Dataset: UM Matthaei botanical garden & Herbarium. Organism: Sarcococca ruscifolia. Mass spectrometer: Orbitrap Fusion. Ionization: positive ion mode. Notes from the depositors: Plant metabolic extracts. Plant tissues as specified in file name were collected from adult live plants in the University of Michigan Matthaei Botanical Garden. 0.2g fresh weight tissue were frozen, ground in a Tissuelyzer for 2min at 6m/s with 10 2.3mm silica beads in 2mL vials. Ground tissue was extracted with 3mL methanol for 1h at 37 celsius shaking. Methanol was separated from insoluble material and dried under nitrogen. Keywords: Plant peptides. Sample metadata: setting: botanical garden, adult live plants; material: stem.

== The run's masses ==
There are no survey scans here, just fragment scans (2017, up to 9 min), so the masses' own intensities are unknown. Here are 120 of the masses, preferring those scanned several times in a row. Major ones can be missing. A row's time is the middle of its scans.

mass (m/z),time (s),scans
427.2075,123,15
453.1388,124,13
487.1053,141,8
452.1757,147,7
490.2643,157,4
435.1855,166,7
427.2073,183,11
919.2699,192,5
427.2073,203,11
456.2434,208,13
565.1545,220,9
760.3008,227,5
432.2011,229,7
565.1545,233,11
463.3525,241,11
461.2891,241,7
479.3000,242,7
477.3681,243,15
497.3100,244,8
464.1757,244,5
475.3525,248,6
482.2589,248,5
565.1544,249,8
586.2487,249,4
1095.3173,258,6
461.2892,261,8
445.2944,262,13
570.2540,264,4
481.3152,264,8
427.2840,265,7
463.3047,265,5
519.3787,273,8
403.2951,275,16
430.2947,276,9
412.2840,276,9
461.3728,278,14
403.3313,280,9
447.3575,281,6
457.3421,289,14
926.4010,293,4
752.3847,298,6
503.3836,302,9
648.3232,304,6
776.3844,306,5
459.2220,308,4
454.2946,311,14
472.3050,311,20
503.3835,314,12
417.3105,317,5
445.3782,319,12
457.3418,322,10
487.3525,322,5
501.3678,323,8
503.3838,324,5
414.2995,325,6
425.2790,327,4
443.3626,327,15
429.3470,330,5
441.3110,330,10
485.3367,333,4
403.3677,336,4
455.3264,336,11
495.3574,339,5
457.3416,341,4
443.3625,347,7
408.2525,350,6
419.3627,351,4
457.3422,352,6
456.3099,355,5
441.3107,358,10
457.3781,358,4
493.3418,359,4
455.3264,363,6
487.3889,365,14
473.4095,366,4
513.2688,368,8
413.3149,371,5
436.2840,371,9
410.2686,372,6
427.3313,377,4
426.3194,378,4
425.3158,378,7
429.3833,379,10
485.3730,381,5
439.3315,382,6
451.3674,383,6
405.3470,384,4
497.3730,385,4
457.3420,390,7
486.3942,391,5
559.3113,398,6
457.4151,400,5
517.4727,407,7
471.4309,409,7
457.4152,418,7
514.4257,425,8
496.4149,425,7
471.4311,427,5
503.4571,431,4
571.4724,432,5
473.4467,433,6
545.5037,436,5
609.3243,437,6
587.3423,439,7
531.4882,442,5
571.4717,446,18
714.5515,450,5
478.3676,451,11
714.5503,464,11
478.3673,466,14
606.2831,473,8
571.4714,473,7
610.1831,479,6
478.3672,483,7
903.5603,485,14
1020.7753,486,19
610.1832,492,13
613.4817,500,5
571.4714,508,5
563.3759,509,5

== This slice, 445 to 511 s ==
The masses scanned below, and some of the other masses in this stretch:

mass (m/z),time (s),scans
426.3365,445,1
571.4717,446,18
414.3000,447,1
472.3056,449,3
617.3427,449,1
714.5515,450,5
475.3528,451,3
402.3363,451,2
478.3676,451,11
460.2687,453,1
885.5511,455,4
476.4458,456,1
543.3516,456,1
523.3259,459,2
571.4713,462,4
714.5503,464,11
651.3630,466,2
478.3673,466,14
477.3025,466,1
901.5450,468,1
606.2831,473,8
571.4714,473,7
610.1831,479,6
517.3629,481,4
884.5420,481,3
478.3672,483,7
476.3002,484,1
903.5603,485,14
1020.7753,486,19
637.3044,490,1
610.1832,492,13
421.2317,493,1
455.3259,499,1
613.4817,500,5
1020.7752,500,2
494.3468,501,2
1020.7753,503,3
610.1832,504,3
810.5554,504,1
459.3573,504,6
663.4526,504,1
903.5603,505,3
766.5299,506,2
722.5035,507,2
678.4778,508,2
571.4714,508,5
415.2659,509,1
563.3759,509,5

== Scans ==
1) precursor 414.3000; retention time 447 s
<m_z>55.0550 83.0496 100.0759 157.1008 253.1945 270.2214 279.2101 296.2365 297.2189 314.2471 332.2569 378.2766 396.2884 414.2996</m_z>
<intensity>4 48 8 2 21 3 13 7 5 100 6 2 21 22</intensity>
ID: The ion is C26H40NO3+.
Peaks: 55.0550: C4H7+; 83.0496: C5H7O+; 100.0759: C5H10NO+; 253.1945: C19H25+; 279.2101: C21H27+; 296.2365: C21H30N+; 314.2471: C21H32NO+; 396.2884: C26H38NO2+ (loss of H2O); 414.2996: C26H40NO3+ (precursor)

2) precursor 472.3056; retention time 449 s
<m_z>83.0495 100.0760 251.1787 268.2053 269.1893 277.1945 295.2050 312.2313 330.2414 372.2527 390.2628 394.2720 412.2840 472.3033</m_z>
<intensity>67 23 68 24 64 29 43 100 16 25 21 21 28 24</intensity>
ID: Ion formula probably C28H42NO5+.
Peaks: 83.0495: C5H7O+; 100.0760: C5H10NO+; 251.1787: C19H23+; 268.2053: C19H26N+; 269.1893: C19H25O+; 277.1945: C21H25+; 295.2050: C21H27O+; 312.2313: C21H30NO+; 372.2527: C23H34NO3+; 390.2628: C23H36NO4+ (loss of C5H6O); 394.2720: C23H38O5+•; 412.2840: C26H38NO3+ (loss of C2H4O2); 472.3033: C28H42NO5+ (precursor)

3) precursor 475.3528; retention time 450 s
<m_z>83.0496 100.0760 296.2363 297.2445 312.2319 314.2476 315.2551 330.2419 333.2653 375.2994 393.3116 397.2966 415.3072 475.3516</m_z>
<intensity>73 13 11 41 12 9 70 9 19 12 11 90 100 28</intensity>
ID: Ion formula probably C28H47N2O4+. Likely class: Steroids and steroid derivatives.
Peaks: 83.0496: C5H7O+; 100.0760: C5H10NO+; 296.2363: C21H30N+; 297.2445: C21H31N+•; 312.2319: C21H30NO+; 314.2476: C21H32NO+; 315.2551: C21H33NO+•; 330.2419: C21H32NO2+; 333.2653: C21H35NO2+•; 375.2994: C23H39N2O2+; 393.3116: C23H41N2O3+ (loss of C5H6O); 397.2966: C26H39NO2+•; 415.3072: C26H41NO3+•; 475.3516: C28H47N2O4+ (precursor)

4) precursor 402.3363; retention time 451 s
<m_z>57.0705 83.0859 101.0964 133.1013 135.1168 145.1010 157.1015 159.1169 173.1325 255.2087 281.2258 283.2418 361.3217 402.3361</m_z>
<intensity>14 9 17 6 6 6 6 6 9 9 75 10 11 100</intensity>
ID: Ion formula probably C26H44NO2+.

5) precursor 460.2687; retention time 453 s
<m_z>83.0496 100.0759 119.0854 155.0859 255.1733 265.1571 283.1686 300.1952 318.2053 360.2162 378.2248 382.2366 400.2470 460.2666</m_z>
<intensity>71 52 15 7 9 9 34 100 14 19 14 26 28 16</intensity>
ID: The ion is C26H38NO6+.
Peaks: 83.0496: C5H7O+; 100.0759: C5H10NO+; 119.0854: C9H11+; 155.0859: C12H11+; 255.1733: C18H23O+; 283.1686: C19H23O2+; 300.1952: C19H26NO2+; 318.2053: C19H28NO3+; 360.2162: C21H30NO4+; 382.2366: C24H32NO3+ (loss of C2H6O3); 400.2470: C24H34NO4+ (loss of C2H4O2); 460.2666: C26H38NO6+ (precursor)

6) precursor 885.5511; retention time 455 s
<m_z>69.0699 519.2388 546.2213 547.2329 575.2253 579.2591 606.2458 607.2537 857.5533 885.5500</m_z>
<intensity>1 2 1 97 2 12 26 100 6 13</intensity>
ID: [M+H]+ of C55H72N4O6; a weak lead is Pheophytin-b, C=Cc1c(C)c2cc3nc(c4c5[nH]c(cc6nc(cc1[nH]2)C(C=O)=C6CC)c(C)c5C(=O)C4C(=O)OC)C(CCC(=O)OCC=C(C)CCCC(C)CCCC(C)CCCC(C)C)C3C or something close to it.
Peaks: 547.2329: C33H31N4O4+; 579.2591: C34H35N4O5+; 606.2458: C35H34N4O6+•; 607.2537: C35H35N4O6+; 885.5500: C55H73N4O6+ (precursor)

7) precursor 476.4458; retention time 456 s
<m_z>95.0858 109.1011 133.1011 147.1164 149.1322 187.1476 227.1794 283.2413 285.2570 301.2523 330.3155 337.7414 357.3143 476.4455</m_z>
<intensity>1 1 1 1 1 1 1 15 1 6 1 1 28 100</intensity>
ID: Candidate ion formulas, none certain: C31H58NO2+, score 0.18.

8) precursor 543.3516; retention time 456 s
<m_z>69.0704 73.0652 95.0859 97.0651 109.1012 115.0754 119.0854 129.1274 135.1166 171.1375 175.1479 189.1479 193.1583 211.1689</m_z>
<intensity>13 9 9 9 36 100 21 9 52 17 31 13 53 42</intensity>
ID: Candidate ion formulas, none certain: C29H51O9+, score 0.80. If right, neutral C29H50O9, [M+H]+. Assuming C29H51O9+: fragments: 211.1689 C13H23O2+, 193.1583 C13H21O+, 189.1479 C10H21O3+, 175.1479 C13H19+, 171.1375 C10H19O2+, 135.1166 C10H15+, 129.1274 C8H17O+, 119.0854 C9H11+, 115.0754 C6H11O2+, 109.1012 C8H13+, 97.0651 C6H9O+, 95.0859 C7H11+, 73.0652 C4H9O+, 69.0704 C5H9+.

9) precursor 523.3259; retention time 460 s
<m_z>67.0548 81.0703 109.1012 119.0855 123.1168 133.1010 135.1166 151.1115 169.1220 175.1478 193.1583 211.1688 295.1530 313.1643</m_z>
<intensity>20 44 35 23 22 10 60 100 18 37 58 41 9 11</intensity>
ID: Ion formula probably C29H47O8+.
Peaks: 67.0548: C5H7+; 81.0703: C6H9+; 109.1012: C8H13+; 119.0855: C9H11+; 123.1168: C9H15+; 133.1010: C10H13+; 135.1166: C10H15+; 151.1115: C10H15O+; 169.1220: C10H17O2+; 175.1478: C13H19+; 193.1583: C13H21O+; 211.1688: C13H23O2+; 295.1530: C16H23O5+; 313.1643: C16H25O6+

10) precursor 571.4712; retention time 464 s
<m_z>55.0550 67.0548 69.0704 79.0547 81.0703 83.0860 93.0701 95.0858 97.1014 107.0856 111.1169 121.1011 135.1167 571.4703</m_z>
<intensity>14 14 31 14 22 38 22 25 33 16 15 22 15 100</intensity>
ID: Ion formula probably C37H63O4+.
Peaks: 55.0550: C4H7+; 67.0548: C5H7+; 69.0704: C5H9+; 79.0547: C6H7+; 81.0703: C6H9+; 83.0860: C6H11+; 93.0701: C7H9+; 95.0858: C7H11+; 97.1014: C7H13+; 107.0856: C8H11+; 111.1169: C8H15+; 121.1011: C9H13+; 135.1167: C10H15+; 571.4703: C37H63O4+ (precursor)

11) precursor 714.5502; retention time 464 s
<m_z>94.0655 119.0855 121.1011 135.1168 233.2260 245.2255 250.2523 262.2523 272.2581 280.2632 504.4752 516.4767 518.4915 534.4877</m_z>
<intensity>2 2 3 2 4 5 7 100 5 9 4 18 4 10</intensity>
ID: Tentatively the lipid HexCer 34:2;O3 (C40H75NO9, [M+H]+).
Peaks: 233.2260: C17H29+; 245.2255: C18H29+; 250.2523: C17H32N+; 262.2523: C18H32N+; 272.2581: C16H34NO2+; 280.2632: C18H34NO+; 516.4767: C34H62NO2+; 518.4915: C34H64NO2+; 534.4877: C34H64NO3+

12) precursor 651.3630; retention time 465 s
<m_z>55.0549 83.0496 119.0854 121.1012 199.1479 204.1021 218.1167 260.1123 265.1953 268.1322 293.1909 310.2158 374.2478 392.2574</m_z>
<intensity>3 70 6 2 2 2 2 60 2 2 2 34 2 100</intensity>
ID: Small ions: 119.0854 C9H11+, 83.0496 C5H7O+. Candidate ion formulas, none certain: C37H51N2O8+, score 0.24.

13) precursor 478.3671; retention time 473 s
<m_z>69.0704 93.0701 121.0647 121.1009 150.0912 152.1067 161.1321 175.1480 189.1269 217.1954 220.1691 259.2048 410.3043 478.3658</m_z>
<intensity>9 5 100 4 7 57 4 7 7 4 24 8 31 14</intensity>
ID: Ion formula probably C32H48NO2+.
Peaks: 69.0704: C5H9+; 93.0701: C7H9+; 121.0647: C8H9O+; 121.1009: C9H13+; 150.0912: C9H12NO+; 152.1067: C9H14NO+; 161.1321: C12H17+; 175.1480: C13H19+; 189.1269: C13H17O+; 217.1954: C16H25+; 220.1691: C14H22NO+; 259.2048: C18H27O+; 410.3043: C27H40NO2+ (loss of C5H8); 478.3658: C32H48NO2+ (precursor)

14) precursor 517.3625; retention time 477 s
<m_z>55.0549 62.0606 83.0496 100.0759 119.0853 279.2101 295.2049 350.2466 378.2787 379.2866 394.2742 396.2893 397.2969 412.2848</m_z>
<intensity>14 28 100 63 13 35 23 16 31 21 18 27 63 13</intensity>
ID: Likely formula C30H48N2O5 ([M+H]+, ion C30H49N2O5+). Likely class: Steroids and steroid derivatives.
Peaks: 55.0549: C4H7+; 62.0606: C2H8NO+; 83.0496: C5H7O+; 100.0759: C5H10NO+; 119.0853: C9H11+; 279.2101: C21H27+; 295.2049: C21H27O+; 379.2866: C26H37NO+•; 396.2893: C26H38NO2+; 397.2969: C26H39NO2+•; 412.2848: C26H38NO3+

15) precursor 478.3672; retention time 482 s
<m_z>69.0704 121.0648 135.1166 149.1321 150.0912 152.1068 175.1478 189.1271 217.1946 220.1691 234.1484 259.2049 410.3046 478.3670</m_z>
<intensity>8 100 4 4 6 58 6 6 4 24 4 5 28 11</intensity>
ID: Ion formula probably C32H48NO2+.
Peaks: 69.0704: C5H9+; 121.0648: C8H9O+; 135.1166: C10H15+; 150.0912: C9H12NO+; 152.1068: C9H14NO+; 175.1478: C13H19+; 189.1271: C13H17O+; 220.1691: C14H22NO+; 259.2049: C18H27O+; 410.3046: C27H40NO2+ (loss of C5H8); 478.3670: C32H48NO2+ (precursor)

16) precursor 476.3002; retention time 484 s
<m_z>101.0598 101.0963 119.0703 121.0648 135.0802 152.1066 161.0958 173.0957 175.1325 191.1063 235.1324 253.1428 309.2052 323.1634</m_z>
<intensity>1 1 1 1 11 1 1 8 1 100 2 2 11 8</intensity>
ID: The ion is C27H42NO6+. Likely class: Benzene and substituted derivatives.
Peaks: 135.0802: C9H11O+; 173.0957: C12H13O+; 191.1063: C12H15O2+; 309.2052: C18H29O4+

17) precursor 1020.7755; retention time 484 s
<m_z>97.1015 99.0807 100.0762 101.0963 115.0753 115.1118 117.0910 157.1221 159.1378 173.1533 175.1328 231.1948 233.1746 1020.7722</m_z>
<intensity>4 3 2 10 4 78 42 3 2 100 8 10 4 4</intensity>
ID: Ion formula probably C52H110NO17+.
Peaks: 101.0963: C6H13O+; 115.1118: C7H15O+; 117.0910: C6H13O2+; 173.1533: C10H21O2+; 175.1328: C9H19O3+; 231.1948: C13H27O3+; 233.1746: C12H25O4+; 1020.7722: C52H110NO17+ (precursor)
Structure candidates for C52H106O17 [M+NH4]+, most likely first: CCCCOCC(C)OCC(C)OCC(C)OCC(C)OCC(C)OCC(C)OCC(C)OCC(C)OCC(C)OCC(C)OCC(C)OCC(C)OCC(C)OCC(C)OCC(C)OCC(C)O (0.48); other (0.52)

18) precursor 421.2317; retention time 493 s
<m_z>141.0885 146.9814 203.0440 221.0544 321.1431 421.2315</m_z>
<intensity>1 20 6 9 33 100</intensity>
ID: Likely formula C18H39O7P ([M+Na]+, ion C18H39NaO7P+).
Peaks: 146.9814: C2H5NaO4P+; 203.0440: C6H13NaO4P+; 221.0544: C6H15NaO5P+; 321.1431: C12H27NaO6P+; 421.2315: C18H39NaO7P+ (precursor)
Structure candidates for C18H39O7P [M+Na]+, most likely first: Tri(butoxyethyl)phosphate, CCCCOCCOP(=O)(OCCOCCCC)OCCOCCCC (0.17); other (0.83)

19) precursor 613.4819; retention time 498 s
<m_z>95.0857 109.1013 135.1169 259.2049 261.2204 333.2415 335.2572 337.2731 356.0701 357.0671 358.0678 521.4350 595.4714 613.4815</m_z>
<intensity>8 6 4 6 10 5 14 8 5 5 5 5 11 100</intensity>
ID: The ion is C39H65O5+.
Peaks: 95.0857: C7H11+; 109.1013: C8H13+; 135.1169: C10H15+; 259.2049: C18H27O+; 261.2204: C18H29O+; 333.2415: C21H33O3+; 335.2572: C21H35O3+; 337.2731: C21H37O3+; 521.4350: C36H57O2+ (loss of C3H8O3); 595.4714: C39H63O4+ (loss of H2O); 613.4815: C39H65O5+ (precursor)

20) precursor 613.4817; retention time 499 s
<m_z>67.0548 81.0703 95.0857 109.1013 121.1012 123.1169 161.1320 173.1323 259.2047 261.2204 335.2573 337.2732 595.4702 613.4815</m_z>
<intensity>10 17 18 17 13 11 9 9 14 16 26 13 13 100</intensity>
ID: The ion is C39H65O5+. Likely class: Glycerolipids.
Peaks: 67.0548: C5H7+; 81.0703: C6H9+; 95.0857: C7H11+; 109.1013: C8H13+; 121.1012: C9H13+; 123.1169: C9H15+; 161.1320: C12H17+; 173.1323: C13H17+; 259.2047: C18H27O+; 261.2204: C18H29O+; 335.2573: C21H35O3+; 337.2732: C21H37O3+; 595.4702: C39H63O4+ (loss of H2O); 613.4815: C39H65O5+ (precursor)

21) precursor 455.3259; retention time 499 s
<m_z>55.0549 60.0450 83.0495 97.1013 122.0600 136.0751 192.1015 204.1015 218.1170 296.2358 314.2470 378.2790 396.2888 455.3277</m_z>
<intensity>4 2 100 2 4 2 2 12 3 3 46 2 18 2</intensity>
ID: Ion formula probably C28H43N2O3+. Likely class: Steroids and steroid derivatives.
Peaks: 83.0495: C5H7O+; 204.1015: C12H14NO2+; 314.2470: C21H32NO+; 396.2888: C26H38NO2+ (loss of C2H5NO); 455.3277: C28H43N2O3+ (precursor)

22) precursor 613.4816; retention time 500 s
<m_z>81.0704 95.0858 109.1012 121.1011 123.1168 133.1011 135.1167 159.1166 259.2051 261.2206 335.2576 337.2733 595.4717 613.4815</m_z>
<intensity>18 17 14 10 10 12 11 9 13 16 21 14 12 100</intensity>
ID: Likely formula C39H64O5 ([M+H]+, ion C39H65O5+). Likely class: Glycerolipids.
Peaks: 81.0704: C6H9+; 95.0858: C7H11+; 109.1012: C8H13+; 121.1011: C9H13+; 123.1168: C9H15+; 133.1011: C10H13+; 135.1167: C10H15+; 159.1166: C12H15+; 259.2051: C18H27O+; 261.2206: C18H29O+; 335.2576: C21H35O3+; 337.2733: C21H37O3+; 595.4717: C39H63O4+ (loss of H2O); 613.4815: C39H65O5+ (precursor)

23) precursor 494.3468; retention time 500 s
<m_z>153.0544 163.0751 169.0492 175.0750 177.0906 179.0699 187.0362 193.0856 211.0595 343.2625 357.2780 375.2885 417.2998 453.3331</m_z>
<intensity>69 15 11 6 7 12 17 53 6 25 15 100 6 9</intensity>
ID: Likely formula C28H44O6 ([M+NH4]+, ion C28H48NO6+).
Peaks: 153.0544: C8H9O3+; 163.0751: C10H11O2+; 169.0492: C8H9O4+; 175.0750: C11H11O2+; 177.0906: C11H13O2+; 179.0699: C10H11O3+; 193.0856: C11H13O3+; 211.0595: C10H11O5+; 343.2625: C23H35O2+; 357.2780: C24H37O2+; 375.2885: C24H39O3+; 417.2998: C26H41O4+ (loss of C2H7NO2)

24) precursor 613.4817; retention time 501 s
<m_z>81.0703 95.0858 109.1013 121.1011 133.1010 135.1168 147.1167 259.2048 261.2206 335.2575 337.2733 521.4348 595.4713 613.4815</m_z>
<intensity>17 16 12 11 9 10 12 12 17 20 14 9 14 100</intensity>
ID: The ion is C39H65O5+. Likely class: Glycerolipids.
Peaks: 81.0703: C6H9+; 95.0858: C7H11+; 109.1013: C8H13+; 121.1011: C9H13+; 133.1010: C10H13+; 135.1168: C10H15+; 147.1167: C11H15+; 259.2048: C18H27O+; 261.2206: C18H29O+; 335.2575: C21H35O3+; 337.2733: C21H37O3+; 521.4348: C36H57O2+ (loss of C3H8O3); 595.4713: C39H63O4+ (loss of H2O); 613.4815: C39H65O5+ (precursor)

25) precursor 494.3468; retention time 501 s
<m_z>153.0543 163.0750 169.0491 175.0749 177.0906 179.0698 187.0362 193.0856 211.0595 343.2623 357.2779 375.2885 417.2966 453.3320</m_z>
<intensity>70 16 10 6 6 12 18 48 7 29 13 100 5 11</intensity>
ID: Likely formula C28H44O6 ([M+NH4]+, ion C28H48NO6+).
Peaks: 153.0543: C8H9O3+; 163.0750: C10H11O2+; 169.0491: C8H9O4+; 175.0749: C11H11O2+; 177.0906: C11H13O2+; 179.0698: C10H11O3+; 193.0856: C11H13O3+; 211.0595: C10H11O5+; 343.2623: C23H35O2+; 357.2779: C24H37O2+; 375.2885: C24H39O3+

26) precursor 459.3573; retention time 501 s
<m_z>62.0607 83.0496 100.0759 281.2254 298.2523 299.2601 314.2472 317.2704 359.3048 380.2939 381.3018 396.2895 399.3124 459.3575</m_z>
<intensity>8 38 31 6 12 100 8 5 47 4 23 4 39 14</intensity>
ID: Likely formula C28H46N2O3 ([M+H]+, ion C28H47N2O3+). Likely class: Steroids and steroid derivatives.
Peaks: 62.0607: C2H8NO+; 83.0496: C5H7O+; 100.0759: C5H10NO+; 281.2254: C21H29+; 298.2523: C21H32N+; 299.2601: C21H33N+•; 314.2472: C21H32NO+; 359.3048: C23H39N2O+; 380.2939: C26H38NO+; 381.3018: C26H39NO+•; 396.2895: C26H38NO2+; 399.3124: C26H41NO2+•; 459.3575: C28H47N2O3+ (precursor)

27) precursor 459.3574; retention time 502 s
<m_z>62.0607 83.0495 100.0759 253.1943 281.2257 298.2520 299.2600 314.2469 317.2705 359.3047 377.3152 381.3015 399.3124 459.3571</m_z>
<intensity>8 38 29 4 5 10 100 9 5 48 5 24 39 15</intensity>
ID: Likely formula C28H46N2O3 ([M+H]+, ion C28H47N2O3+). Likely class: Steroids and steroid derivatives.
Peaks: 62.0607: C2H8NO+; 83.0495: C5H7O+; 100.0759: C5H10NO+; 253.1943: C19H25+; 281.2257: C21H29+; 298.2520: C21H32N+; 299.2600: C21H33N+•; 314.2469: C21H32NO+; 359.3047: C23H39N2O+; 377.3152: C23H41N2O2+ (loss of C5H6O); 381.3015: C26H39NO+•; 399.3124: C26H41NO2+•; 459.3571: C28H47N2O3+ (precursor)

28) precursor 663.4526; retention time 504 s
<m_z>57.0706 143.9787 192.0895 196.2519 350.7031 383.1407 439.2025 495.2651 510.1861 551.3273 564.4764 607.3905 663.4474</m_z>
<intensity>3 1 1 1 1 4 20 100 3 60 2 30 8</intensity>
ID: Level 2: Tris(2,4-di-tert-butylphenyl)phosphate | C42H63O4P | [M+H]+ | CC(C)(C)c1ccc(OP(=O)(Oc2ccc(C(C)(C)C)cc2C(C)(C)C)Oc2ccc(C(C)(C)C)cc2C(C)(C)C)c(C(C)(C)C)c1 Regioisomers cannot be ruled out by MS2.
Peaks: 383.1407: C22H24O4P+; 439.2025: C26H32O4P+; 495.2651: C30H40O4P+; 551.3273: C34H48O4P+; 607.3905: C38H56O4P+ (loss of C4H8); 663.4474: C42H64O4P+ (precursor)

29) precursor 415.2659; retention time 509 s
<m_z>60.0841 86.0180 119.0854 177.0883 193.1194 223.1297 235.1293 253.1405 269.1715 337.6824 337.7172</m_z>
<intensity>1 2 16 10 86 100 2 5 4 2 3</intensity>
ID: Candidate ion formulas, none certain: C20H40NaO7+, score 0.53. If right, neutral C20H40O7, [M+Na]+. Assuming C20H40NaO7+: fragments: 269.1715 C13H26NaO4+, 253.1405 C12H22NaO4+, 223.1297 C11H20NaO3+, 193.1194 C10H18NaO2+, 119.0854 C9H11+.

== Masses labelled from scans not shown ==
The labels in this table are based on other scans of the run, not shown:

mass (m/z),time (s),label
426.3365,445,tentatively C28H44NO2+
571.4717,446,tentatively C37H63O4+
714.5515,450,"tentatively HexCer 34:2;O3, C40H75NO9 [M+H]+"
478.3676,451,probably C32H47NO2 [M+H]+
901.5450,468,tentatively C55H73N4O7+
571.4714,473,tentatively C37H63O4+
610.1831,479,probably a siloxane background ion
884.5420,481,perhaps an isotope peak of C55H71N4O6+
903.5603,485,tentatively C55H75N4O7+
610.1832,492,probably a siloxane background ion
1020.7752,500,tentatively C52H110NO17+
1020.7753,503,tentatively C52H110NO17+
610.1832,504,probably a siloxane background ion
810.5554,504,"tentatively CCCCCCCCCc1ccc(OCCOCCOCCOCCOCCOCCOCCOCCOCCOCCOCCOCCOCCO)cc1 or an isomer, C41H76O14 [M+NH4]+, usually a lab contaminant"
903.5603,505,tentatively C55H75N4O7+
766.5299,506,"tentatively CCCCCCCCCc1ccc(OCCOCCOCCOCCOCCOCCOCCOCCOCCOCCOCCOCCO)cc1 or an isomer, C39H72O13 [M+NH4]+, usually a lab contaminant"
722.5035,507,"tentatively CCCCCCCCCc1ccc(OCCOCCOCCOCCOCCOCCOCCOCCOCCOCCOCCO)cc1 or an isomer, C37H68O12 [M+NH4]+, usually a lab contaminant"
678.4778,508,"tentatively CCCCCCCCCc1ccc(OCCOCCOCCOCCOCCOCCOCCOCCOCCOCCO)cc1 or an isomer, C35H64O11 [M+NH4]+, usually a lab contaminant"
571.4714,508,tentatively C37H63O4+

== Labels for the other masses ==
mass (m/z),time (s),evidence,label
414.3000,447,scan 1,C26H40NO3+
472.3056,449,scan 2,tentatively C28H42NO5+
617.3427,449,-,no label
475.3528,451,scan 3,tentatively C28H47N2O4+
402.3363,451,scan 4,tentatively C26H44NO2+
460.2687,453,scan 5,C26H38NO6+
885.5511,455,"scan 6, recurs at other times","tentatively Pheophytin-b or an isomer, C55H72N4O6 [M+H]+ (perhaps background, or a peak's tail)"
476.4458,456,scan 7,no label
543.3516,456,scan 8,no label
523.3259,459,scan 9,tentatively C29H47O8+
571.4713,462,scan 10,tentatively C37H63O4+
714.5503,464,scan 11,"tentatively HexCer 34:2;O3, C40H75NO9 [M+H]+"
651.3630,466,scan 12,no label
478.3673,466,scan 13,tentatively C32H48NO2+
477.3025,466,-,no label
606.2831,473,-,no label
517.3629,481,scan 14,probably C30H48N2O5 [M+H]+
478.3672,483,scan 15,tentatively C32H48NO2+
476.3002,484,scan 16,C27H42NO6+
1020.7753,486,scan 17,tentatively C52H110NO17+
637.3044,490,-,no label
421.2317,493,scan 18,probably C18H39O7P [M+Na]+
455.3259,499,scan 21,tentatively C28H43N2O3+
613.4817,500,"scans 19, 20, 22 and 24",probably C39H64O5 [M+H]+
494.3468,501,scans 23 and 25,probably C28H44O6 [M+NH4]+
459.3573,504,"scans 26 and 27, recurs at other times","probably C28H46N2O3 [M+H]+ (perhaps background, or a peak's tail)"
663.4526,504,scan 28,"putatively Tris(2,4-di-tert-butylphenyl)phosphate, C42H63O4P [M+H]+, usually a lab contaminant"
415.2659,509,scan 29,no label
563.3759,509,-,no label